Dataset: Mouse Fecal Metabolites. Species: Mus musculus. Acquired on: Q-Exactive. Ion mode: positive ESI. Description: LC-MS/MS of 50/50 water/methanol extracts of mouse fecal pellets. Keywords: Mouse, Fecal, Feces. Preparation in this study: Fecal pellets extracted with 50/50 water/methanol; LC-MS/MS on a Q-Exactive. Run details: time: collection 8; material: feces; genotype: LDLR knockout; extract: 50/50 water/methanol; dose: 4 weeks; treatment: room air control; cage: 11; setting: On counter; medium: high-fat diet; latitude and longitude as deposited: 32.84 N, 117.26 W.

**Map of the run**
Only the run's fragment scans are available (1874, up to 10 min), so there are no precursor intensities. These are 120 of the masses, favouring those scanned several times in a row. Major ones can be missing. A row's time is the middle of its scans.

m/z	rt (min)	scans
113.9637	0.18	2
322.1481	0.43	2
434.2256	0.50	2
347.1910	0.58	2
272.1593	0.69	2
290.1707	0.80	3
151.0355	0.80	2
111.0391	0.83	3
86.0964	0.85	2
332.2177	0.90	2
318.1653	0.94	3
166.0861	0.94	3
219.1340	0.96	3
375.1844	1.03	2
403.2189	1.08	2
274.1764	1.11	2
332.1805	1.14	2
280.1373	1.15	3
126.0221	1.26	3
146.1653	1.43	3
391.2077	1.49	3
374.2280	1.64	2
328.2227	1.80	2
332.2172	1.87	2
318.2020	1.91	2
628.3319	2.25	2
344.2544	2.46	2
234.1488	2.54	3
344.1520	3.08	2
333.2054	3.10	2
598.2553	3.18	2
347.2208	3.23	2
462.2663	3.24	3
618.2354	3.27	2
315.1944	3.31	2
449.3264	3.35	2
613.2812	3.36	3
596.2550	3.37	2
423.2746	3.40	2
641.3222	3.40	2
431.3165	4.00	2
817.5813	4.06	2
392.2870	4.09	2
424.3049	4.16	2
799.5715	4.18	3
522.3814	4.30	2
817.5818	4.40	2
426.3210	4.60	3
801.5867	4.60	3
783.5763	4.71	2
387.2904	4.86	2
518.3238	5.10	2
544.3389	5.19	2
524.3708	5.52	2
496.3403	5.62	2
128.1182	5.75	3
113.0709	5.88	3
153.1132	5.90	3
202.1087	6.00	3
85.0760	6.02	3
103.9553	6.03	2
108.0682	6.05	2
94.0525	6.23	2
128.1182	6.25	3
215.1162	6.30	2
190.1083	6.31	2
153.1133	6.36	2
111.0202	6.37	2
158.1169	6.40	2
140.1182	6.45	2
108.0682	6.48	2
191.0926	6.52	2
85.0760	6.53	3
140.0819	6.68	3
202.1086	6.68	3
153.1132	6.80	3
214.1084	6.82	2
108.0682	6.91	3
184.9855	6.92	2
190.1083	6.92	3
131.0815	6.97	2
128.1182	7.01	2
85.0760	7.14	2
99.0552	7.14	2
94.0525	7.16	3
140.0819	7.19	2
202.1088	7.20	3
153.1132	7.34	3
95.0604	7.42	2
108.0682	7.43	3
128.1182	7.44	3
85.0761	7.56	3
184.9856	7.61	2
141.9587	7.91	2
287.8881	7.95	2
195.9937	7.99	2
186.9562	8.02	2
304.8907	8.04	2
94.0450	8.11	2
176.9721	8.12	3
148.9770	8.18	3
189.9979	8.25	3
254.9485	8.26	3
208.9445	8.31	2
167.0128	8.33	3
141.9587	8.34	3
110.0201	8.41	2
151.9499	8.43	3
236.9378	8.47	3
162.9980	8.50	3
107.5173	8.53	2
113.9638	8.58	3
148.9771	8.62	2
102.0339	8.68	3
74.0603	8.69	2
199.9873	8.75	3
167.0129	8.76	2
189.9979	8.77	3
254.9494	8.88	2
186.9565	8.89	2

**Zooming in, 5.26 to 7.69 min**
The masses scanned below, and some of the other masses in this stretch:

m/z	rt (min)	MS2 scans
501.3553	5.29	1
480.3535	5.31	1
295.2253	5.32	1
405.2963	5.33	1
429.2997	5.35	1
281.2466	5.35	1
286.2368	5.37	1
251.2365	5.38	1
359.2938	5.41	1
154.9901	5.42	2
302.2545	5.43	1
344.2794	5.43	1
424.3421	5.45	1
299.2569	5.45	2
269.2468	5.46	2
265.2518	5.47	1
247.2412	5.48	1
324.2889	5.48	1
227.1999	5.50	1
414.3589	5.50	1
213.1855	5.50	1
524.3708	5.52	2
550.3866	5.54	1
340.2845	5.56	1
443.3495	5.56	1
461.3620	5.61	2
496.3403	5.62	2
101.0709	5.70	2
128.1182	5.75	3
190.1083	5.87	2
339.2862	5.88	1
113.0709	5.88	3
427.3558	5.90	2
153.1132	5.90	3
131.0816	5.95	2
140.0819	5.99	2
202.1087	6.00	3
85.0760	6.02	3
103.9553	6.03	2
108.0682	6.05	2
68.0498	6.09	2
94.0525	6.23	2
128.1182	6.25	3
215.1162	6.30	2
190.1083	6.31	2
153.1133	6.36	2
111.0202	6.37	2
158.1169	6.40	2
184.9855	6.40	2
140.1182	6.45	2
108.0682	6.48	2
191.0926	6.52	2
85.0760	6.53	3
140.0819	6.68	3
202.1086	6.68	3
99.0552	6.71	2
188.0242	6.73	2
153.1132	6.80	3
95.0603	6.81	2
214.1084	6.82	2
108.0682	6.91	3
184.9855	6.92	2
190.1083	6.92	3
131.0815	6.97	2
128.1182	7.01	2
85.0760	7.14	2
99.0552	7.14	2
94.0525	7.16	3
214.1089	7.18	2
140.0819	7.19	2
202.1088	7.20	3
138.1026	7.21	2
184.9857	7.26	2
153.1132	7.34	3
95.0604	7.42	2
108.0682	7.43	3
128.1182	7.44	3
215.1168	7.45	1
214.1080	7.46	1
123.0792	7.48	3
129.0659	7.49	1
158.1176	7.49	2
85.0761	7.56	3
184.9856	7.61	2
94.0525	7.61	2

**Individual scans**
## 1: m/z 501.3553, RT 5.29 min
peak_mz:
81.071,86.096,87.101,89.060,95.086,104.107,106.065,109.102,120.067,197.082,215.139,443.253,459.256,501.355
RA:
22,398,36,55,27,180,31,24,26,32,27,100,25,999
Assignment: Fragments with one fitting formula: 109.102 C8H13+, 106.065 C7H8N+, 104.107 C5H14NO+, 95.086 C7H11+, 89.060 C4H9O2+, 86.096 C5H12N+, 81.071 C6H9+. Possible markers: 104.107 (choline).

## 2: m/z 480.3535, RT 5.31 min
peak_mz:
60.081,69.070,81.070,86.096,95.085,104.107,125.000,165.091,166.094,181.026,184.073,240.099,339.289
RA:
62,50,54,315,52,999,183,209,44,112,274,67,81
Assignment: Fragments with one fitting formula: 104.107 C5H14NO+, 95.085 C7H11+, 86.096 C5H12N+, 81.070 C6H9+, 69.070 C5H9+, 60.081 C3H10N+. Possible markers: 104.107 (choline).

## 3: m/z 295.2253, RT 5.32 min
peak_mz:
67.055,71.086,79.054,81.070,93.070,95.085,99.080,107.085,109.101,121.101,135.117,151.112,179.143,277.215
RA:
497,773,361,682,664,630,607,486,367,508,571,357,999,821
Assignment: Likely formula C18H30O3 ([M+H]+, ion C18H31O3+). Estimated probability 0.96.
Annotated peaks: 277.215 C18H29O2+; 179.143 C12H19O+; 151.112 C10H15O+; 135.117 C10H15+; 121.101 C9H13+; 109.101 C8H13+; 107.085 C8H11+; 99.080 C6H11O+; 95.085 C7H11+; 93.070 C7H9+; 81.070 C6H9+; 79.054 C6H7+; 71.086 C5H11+; 67.055 C5H7+

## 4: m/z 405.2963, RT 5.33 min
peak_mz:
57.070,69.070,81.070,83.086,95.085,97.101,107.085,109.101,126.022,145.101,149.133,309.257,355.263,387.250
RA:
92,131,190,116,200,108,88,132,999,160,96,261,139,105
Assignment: Ion formula C25H41O4+; adduct and structure open. Estimated probability 0.97.
Annotated peaks: 355.263 C24H35O2+; 309.257 C23H33+; 149.133 C11H17+; 145.101 C11H13+; 109.101 C8H13+; 107.085 C8H11+; 97.101 C7H13+; 95.085 C7H11+; 83.086 C6H11+; 81.070 C6H9+; 69.070 C5H9+; 57.070 C4H9+

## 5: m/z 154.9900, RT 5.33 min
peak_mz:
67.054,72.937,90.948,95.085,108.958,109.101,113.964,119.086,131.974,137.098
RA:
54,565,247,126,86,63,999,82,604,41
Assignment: Likely inorganic or metal-containing ion. Estimated probability 0.80.

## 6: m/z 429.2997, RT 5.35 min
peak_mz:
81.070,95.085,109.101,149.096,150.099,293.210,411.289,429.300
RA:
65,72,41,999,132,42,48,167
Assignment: Tentative composition C27H41O4+. This ion alone may not settle the call. Estimated probability 0.63.
Annotated peaks: 429.300 precursor; 411.289 C27H39O3+; 293.210 C18H29O3+; 149.096 C10H13O+; 109.101 C8H13+; 95.085 C7H11+; 81.070 C6H9+

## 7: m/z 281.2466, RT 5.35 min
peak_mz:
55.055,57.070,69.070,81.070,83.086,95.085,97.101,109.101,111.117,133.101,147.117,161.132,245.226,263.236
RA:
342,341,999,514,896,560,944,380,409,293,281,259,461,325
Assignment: Ion formula C18H33O2+; adduct and structure open. Estimated probability 1.00.
Annotated peaks: 263.236 C18H31O+; 245.226 C18H29+; 147.117 C11H15+; 133.101 C10H13+; 111.117 C8H15+; 109.101 C8H13+; 97.101 C7H13+; 95.085 C7H11+; 83.086 C6H11+; 81.070 C6H9+; 69.070 C5H9+; 57.070 C4H9+; 55.055 C4H7+

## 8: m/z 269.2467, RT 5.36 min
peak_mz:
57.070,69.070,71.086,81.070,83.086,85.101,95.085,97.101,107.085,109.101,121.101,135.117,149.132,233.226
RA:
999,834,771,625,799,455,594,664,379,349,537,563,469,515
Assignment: Ion formula C17H33O2+; adduct and structure open. Estimated probability 1.00. Class: Fatty Acyls.
Possible structures for C17H34O3 [M+H-H2O]+ (probability): methyl 7-hydroxyhexadecanoate, CCCCCCCCCC(O)CCCCCC(=O)OC: 7%; methyl 10-hydroxyhexadecanoate, CCCCCCC(O)CCCCCCCCC(=O)OC: 7%; methyl 8-hydroxyhexadecanoate, CCCCCCCCC(O)CCCCCCC(=O)OC: 6%; methyl 6-hydroxyhexadecanoate, CCCCCCCCCCC(O)CCCCC(=O)OC: 5%; methyl 9-hydroxyhexadecanoate, CCCCCCCC(O)CCCCCCCC(=O)OC: 3%; not listed: 72%
Annotated peaks: 233.226 C17H29+; 135.117 C10H15+; 121.101 C9H13+; 109.101 C8H13+; 107.085 C8H11+; 97.101 C7H13+; 95.085 C7H11+; 85.101 C6H13+; 83.086 C6H11+; 81.070 C6H9+; 71.086 C5H11+; 69.070 C5H9+; 57.070 C4H9+

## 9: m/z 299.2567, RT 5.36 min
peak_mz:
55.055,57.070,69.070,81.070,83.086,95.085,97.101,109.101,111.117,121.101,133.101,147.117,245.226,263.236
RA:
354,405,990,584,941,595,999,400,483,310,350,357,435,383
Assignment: Ion formula C18H35O3+; adduct and structure open. Estimated probability 1.00.
Annotated peaks: 263.236 C18H31O+; 245.226 C18H29+; 147.117 C11H15+; 133.101 C10H13+; 121.101 C9H13+; 111.117 C8H15+; 109.101 C8H13+; 97.101 C7H13+; 95.085 C7H11+; 83.086 C6H11+; 81.070 C6H9+; 69.070 C5H9+; 57.070 C4H9+; 55.055 C4H7+

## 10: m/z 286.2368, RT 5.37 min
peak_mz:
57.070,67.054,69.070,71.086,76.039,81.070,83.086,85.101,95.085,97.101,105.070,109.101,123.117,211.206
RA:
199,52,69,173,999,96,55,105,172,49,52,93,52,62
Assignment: C16H31NO3, [M+H]+: Gly-C14:0 or an isomer (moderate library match). CCCCCCCCCCCCCC(=O)NCC(=O)O The spectrum does not place double bonds or branches.
Annotated peaks: 123.117 C9H15+; 109.101 C8H13+; 97.101 C7H13+; 95.085 C7H11+; 85.101 C6H13+; 83.086 C6H11+; 81.070 C6H9+; 76.039 C2H6NO2+; 71.086 C5H11+; 69.070 C5H9+; 67.054 C5H7+; 57.070 C4H9+

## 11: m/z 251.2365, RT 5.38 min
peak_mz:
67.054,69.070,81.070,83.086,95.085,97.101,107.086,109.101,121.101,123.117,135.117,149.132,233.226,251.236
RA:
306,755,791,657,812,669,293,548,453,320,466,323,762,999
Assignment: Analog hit: FA 18:1 | [M+H-H2O]+ | delta -14.0157 | -CH2. (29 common, 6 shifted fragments) Ion formula C17H31O+.
Annotated peaks: 251.236 precursor; 233.226 C17H29+; 149.132 C11H17+; 135.117 C10H15+; 123.117 C9H15+; 121.101 C9H13+; 109.101 C8H13+; 107.086 C8H11+; 97.101 C7H13+; 95.085 C7H11+; 83.086 C6H11+; 81.070 C6H9+; 69.070 C5H9+; 67.054 C5H7+

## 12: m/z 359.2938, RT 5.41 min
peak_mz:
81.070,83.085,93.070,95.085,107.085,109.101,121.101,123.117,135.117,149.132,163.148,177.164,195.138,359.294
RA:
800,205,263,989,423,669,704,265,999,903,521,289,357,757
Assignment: Ion formula C24H39O2+; adduct and structure open. Estimated probability 1.00.
Annotated peaks: 359.294 precursor; 195.138 C12H19O2+; 177.164 C13H21+; 163.148 C12H19+; 149.132 C11H17+; 135.117 C10H15+; 123.117 C9H15+; 121.101 C9H13+; 109.101 C8H13+; 107.085 C8H11+; 95.085 C7H11+; 93.070 C7H9+; 83.085 C6H11+; 81.070 C6H9+

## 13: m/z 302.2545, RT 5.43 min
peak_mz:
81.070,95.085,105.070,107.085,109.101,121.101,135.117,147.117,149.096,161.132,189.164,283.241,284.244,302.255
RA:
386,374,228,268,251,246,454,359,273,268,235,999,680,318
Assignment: Ion formula C21H33O+; adduct and structure open. The selected precursor is its M+1 isotope peak. Estimated probability 0.98.

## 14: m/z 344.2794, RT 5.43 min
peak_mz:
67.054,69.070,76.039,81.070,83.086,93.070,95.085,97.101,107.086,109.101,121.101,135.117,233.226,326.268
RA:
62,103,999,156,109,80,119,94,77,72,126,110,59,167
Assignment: Ion formula C19H38NO4+; adduct and structure open. Estimated probability 1.00. Class: Carboxylic acids and derivatives.
Annotated peaks: 326.268 C19H36NO3+; 233.226 C17H29+; 135.117 C10H15+; 121.101 C9H13+; 109.101 C8H13+; 107.086 C8H11+; 97.101 C7H13+; 95.085 C7H11+; 93.070 C7H9+; 83.086 C6H11+; 81.070 C6H9+; 76.039 C2H6NO2+; 69.070 C5H9+; 67.054 C5H7+

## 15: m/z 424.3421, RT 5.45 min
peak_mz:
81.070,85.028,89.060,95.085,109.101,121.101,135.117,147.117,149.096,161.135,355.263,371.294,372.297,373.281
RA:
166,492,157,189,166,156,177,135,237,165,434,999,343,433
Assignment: Ion formula C25H46NO4+; adduct and structure open. Estimated probability 1.00.
Annotated peaks: 371.294 C25H39O2+; 149.096 C10H13O+; 147.117 C11H15+; 135.117 C10H15+; 121.101 C9H13+; 109.101 C8H13+; 95.085 C7H11+; 85.028 C4H5O2+; 81.070 C6H9+

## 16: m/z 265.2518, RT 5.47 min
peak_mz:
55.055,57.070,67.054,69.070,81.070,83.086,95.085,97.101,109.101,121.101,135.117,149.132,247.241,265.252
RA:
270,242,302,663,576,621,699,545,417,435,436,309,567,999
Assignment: Ion formula C18H33O+; adduct and structure open. Estimated probability 1.00.
Annotated peaks: 265.252 precursor; 247.241 C18H31+; 149.132 C11H17+; 135.117 C10H15+; 121.101 C9H13+; 109.101 C8H13+; 97.101 C7H13+; 95.085 C7H11+; 83.086 C6H11+; 81.070 C6H9+; 69.070 C5H9+; 67.054 C5H7+; 57.070 C4H9+; 55.055 C4H7+

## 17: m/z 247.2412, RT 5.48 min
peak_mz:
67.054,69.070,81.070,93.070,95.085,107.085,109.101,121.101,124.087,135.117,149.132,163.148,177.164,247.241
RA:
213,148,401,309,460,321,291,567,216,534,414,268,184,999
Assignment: Ion formula C18H31+; adduct and structure open. Estimated probability 1.00.
Annotated peaks: 247.241 precursor; 177.164 C13H21+; 163.148 C12H19+; 149.132 C11H17+; 135.117 C10H15+; 121.101 C9H13+; 109.101 C8H13+; 107.085 C8H11+; 95.085 C7H11+; 93.070 C7H9+; 81.070 C6H9+; 69.070 C5H9+; 67.054 C5H7+

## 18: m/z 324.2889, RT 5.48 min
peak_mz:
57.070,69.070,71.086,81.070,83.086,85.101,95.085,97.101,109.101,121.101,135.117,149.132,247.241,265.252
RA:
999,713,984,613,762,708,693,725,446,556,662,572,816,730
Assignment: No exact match. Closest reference: FA 18:1 amide ([M+H]+ 282.2791), shifted by +42.0106 (+C2H2O). 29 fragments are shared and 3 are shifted. Ion C20H38NO2+, neutral C20H37NO2. Suggests an acetyl group added. The formula is firmer than the structure.
Annotated peaks: 265.252 C18H33O+; 247.241 C18H31+; 149.132 C11H17+; 135.117 C10H15+; 121.101 C9H13+; 109.101 C8H13+; 97.101 C7H13+; 95.085 C7H11+; 85.101 C6H13+; 83.086 C6H11+; 81.070 C6H9+; 71.086 C5H11+; 69.070 C5H9+; 57.070 C4H9+

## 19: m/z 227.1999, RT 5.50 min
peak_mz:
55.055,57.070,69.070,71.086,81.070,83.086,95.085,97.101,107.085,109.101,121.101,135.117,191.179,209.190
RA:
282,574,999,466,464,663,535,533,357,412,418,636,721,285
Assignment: Ion formula C14H27O2+; adduct and structure open. Estimated probability 1.00.
Annotated peaks: 209.190 C14H25O+; 191.179 C14H23+; 121.101 C9H13+; 109.101 C8H13+; 107.085 C8H11+; 97.101 C7H13+; 95.085 C7H11+; 83.086 C6H11+; 81.070 C6H9+; 71.086 C5H11+; 69.070 C5H9+; 57.070 C4H9+; 55.055 C4H7+

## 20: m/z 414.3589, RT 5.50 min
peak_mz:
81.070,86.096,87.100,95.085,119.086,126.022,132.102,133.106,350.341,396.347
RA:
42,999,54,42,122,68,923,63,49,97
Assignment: Ion formula C24H48NO4+; adduct and structure open. Estimated probability 1.00. Class: Carboxylic acids and derivatives.
Annotated peaks: 396.347 C24H46NO3+; 350.341 C23H44NO+; 132.102 C6H14NO2+; 119.086 C9H11+; 95.085 C7H11+; 86.096 C5H12N+; 81.070 C6H9+

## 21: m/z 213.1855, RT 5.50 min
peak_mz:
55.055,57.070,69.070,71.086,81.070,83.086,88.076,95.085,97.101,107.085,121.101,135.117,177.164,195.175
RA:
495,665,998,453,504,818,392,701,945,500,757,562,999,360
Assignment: Ion formula C13H25O2+; adduct and structure open. Estimated probability 1.00.
Possible structures (probability): 13-Hydroxytridecanoic acid, O=C(O)CCCCCCCCCCCCO as [M+H-H2O]+: 4%; delta-Tridecalactone, CCCCCCCCC1CCCC(=O)O1 as [M+H]+: 4%; 8-hydroxytridecanoic acid, CCCCCC(O)CCCCCCC(=O)O as [M+H-H2O]+: 3%; not listed: 89%
Annotated peaks: 195.175 C13H23O+; 177.164 C13H21+; 135.117 C10H15+; 107.085 C8H11+; 97.101 C7H13+; 95.085 C7H11+; 83.086 C6H11+; 81.070 C6H9+; 71.086 C5H11+; 69.070 C5H9+; 57.070 C4H9+; 55.055 C4H7+

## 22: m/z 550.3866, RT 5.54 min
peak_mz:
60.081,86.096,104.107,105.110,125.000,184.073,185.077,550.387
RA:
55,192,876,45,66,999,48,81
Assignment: LPC 20:1, C28H56NO7P, [M+H]+; lysophosphatidylcholine by its class-specific fragments.
Annotated peaks: 550.387 precursor; 184.073 C5H15NO4P+; 125.000 C2H6O4P+; 104.107 C5H14NO+; 86.096 C5H12N+; 60.081 C3H10N+

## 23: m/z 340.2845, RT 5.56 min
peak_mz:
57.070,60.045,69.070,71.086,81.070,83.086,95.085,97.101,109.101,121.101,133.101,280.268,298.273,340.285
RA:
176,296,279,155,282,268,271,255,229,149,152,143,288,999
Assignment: Ion formula C20H38NO3+; adduct and structure open. Estimated probability 1.00.
Annotated peaks: 340.285 precursor; 298.273 C18H36NO2+; 133.101 C10H13+; 121.101 C9H13+; 109.101 C8H13+; 97.101 C7H13+; 95.085 C7H11+; 83.086 C6H11+; 81.070 C6H9+; 71.086 C5H11+; 69.070 C5H9+; 60.045 C2H6NO+; 57.070 C4H9+

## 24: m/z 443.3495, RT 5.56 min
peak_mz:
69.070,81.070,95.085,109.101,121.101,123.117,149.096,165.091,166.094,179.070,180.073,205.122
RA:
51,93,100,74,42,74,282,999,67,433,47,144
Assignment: Ion formula C29H47O3+; adduct and structure open. Estimated probability 1.00. Class: Prenol lipids.
Possible structures (probability): 13'-carboxy-alpha-tocopherol, Cc1c(C)c2c(c(C)c1O)CCC(C)(CCCC(C)CCCC(C)CCCC(C)C(=O)O)O2 as [M+H-H2O]+: 14%; CC(C)=CCCC(C)=CCCC(C)=CCCC(C)(O)CCc1c(C)c(O)c(C)c(C)c1O as [M+H]+: 13%; not listed: 73%
Annotated peaks: 205.122 C13H17O2+; 179.070 C10H11O3+; 165.091 C10H13O2+; 149.096 C10H13O+; 123.117 C9H15+; 121.101 C9H13+; 109.101 C8H13+; 95.085 C7H11+; 81.070 C6H9+; 69.070 C5H9+

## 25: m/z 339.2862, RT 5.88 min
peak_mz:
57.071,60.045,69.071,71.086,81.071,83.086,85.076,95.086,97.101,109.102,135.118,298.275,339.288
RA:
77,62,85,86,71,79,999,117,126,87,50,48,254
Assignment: Fragments with one fitting formula: 109.102 C8H13+, 97.101 C7H13+, 95.086 C7H11+, 85.076 C4H9N2+, 83.086 C6H11+, 81.071 C6H9+, 71.086 C5H11+, 69.071 C5H9+, 60.045 C2H6NO+, 57.071 C4H9+.

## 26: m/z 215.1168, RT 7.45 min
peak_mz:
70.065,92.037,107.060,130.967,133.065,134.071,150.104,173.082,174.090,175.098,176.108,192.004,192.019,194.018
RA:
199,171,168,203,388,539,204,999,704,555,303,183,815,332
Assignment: Fragments with one fitting formula: 70.065 C4H8N+. Possible markers: 70.065 (proline immonium).

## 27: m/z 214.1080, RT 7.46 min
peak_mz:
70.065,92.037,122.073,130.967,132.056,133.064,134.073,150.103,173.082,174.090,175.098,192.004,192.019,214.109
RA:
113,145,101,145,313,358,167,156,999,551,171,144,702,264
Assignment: Tentative composition C11H12N5+. Estimated probability 0.58.
Annotated peaks: 214.109 precursor; 175.098 C9H11N4+; 173.082 C9H9N4+; 132.056 C7H6N3+; 70.065 C4H8N+

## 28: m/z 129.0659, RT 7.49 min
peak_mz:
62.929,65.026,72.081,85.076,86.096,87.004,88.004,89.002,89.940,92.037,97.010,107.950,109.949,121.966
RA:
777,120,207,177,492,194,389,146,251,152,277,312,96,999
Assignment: Tentative composition C5H9N2O2+. Some main peaks are unassigned, so the spectrum may be mixed.

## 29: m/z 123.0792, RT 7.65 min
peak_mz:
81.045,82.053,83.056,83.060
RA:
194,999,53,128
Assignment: Fragments with one fitting formula: 83.060 C4H7N2+, 81.045 C4H5N2+.

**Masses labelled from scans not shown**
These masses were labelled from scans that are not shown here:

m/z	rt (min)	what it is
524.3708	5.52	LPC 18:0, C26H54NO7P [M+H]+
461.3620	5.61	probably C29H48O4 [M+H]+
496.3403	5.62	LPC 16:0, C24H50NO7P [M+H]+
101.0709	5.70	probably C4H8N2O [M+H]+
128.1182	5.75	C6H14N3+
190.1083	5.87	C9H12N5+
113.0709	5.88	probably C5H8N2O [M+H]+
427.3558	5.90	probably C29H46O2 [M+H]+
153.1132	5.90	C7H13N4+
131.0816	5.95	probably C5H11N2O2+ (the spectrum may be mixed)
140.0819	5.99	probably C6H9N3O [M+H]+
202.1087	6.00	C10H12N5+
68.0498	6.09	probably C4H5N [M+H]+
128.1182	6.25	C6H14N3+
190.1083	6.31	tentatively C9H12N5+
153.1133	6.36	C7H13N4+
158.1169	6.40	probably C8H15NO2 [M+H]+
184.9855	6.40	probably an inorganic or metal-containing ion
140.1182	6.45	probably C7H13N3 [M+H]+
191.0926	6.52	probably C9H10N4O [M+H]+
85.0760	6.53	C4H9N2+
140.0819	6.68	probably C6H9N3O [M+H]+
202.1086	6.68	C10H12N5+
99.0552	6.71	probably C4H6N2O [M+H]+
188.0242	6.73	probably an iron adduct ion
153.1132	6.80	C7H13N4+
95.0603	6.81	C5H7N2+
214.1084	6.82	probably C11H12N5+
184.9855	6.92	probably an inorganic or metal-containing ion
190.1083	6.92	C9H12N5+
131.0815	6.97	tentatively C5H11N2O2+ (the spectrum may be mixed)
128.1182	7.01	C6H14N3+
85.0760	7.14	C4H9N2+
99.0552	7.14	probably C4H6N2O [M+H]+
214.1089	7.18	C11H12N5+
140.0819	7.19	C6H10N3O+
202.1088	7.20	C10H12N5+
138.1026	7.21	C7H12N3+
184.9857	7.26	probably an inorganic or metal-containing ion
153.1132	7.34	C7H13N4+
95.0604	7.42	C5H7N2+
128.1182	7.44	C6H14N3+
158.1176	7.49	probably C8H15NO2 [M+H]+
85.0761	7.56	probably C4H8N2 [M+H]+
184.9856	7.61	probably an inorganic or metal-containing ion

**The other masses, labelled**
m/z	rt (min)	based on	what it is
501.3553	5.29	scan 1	unlabelled
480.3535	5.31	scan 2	unlabelled
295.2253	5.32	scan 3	probably C18H30O3 [M+H]+
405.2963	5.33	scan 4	C25H41O4+
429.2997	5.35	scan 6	tentatively C27H41O4+
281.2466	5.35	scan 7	C18H33O2+
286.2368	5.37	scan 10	tentatively Gly-C14:0 or an isomer, C16H31NO3 [M+H]+
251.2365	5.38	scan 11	C17H31O+
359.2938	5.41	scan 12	C24H39O2+
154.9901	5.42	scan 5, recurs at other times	probably an inorganic or metal-containing ion (perhaps background, or a peak's tail)
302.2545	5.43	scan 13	perhaps an isotope peak of C21H33O+
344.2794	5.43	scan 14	C19H38NO4+
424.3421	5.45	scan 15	C25H46NO4+
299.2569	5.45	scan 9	C18H35O3+
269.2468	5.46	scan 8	C17H33O2+
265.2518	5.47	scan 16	C18H33O+
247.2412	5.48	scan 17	C18H31+
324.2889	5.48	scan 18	probably C20H37NO2 [M+H]+
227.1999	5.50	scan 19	C14H27O2+
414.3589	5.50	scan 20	C24H48NO4+
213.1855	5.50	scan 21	C13H25O2+
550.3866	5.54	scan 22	LPC 20:1, C28H56NO7P [M+H]+
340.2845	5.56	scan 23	C20H38NO3+
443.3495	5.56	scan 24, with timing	probably [M+H-H2O]+ of the molecule that gives 461.3620 (C29H48O4)
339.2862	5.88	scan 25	unlabelled
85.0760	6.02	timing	probably [M+NH4]+ of the molecule that gives 68.0498 (C4H5N)
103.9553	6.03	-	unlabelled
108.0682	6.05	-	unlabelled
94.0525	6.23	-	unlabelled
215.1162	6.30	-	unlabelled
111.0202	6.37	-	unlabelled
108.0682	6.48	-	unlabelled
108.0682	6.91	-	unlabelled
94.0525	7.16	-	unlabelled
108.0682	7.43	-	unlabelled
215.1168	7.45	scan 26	unlabelled
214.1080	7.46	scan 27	tentatively C11H12N5+
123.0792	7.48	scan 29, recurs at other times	unlabelled (perhaps background, or a peak's tail)
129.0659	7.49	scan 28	tentatively C5H9N2O2+ (the spectrum may be mixed)
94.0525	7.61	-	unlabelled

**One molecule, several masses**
- At 5.61 min, 2 masses probably come from one molecule, C29H48O4: 461.3620 [M+H]+ and 443.3495 [M+H-H2O]+.
- At 6.09 min, 2 masses probably come from one molecule, C4H5N: 68.0498 [M+H]+ and 85.0760 [M+NH4]+.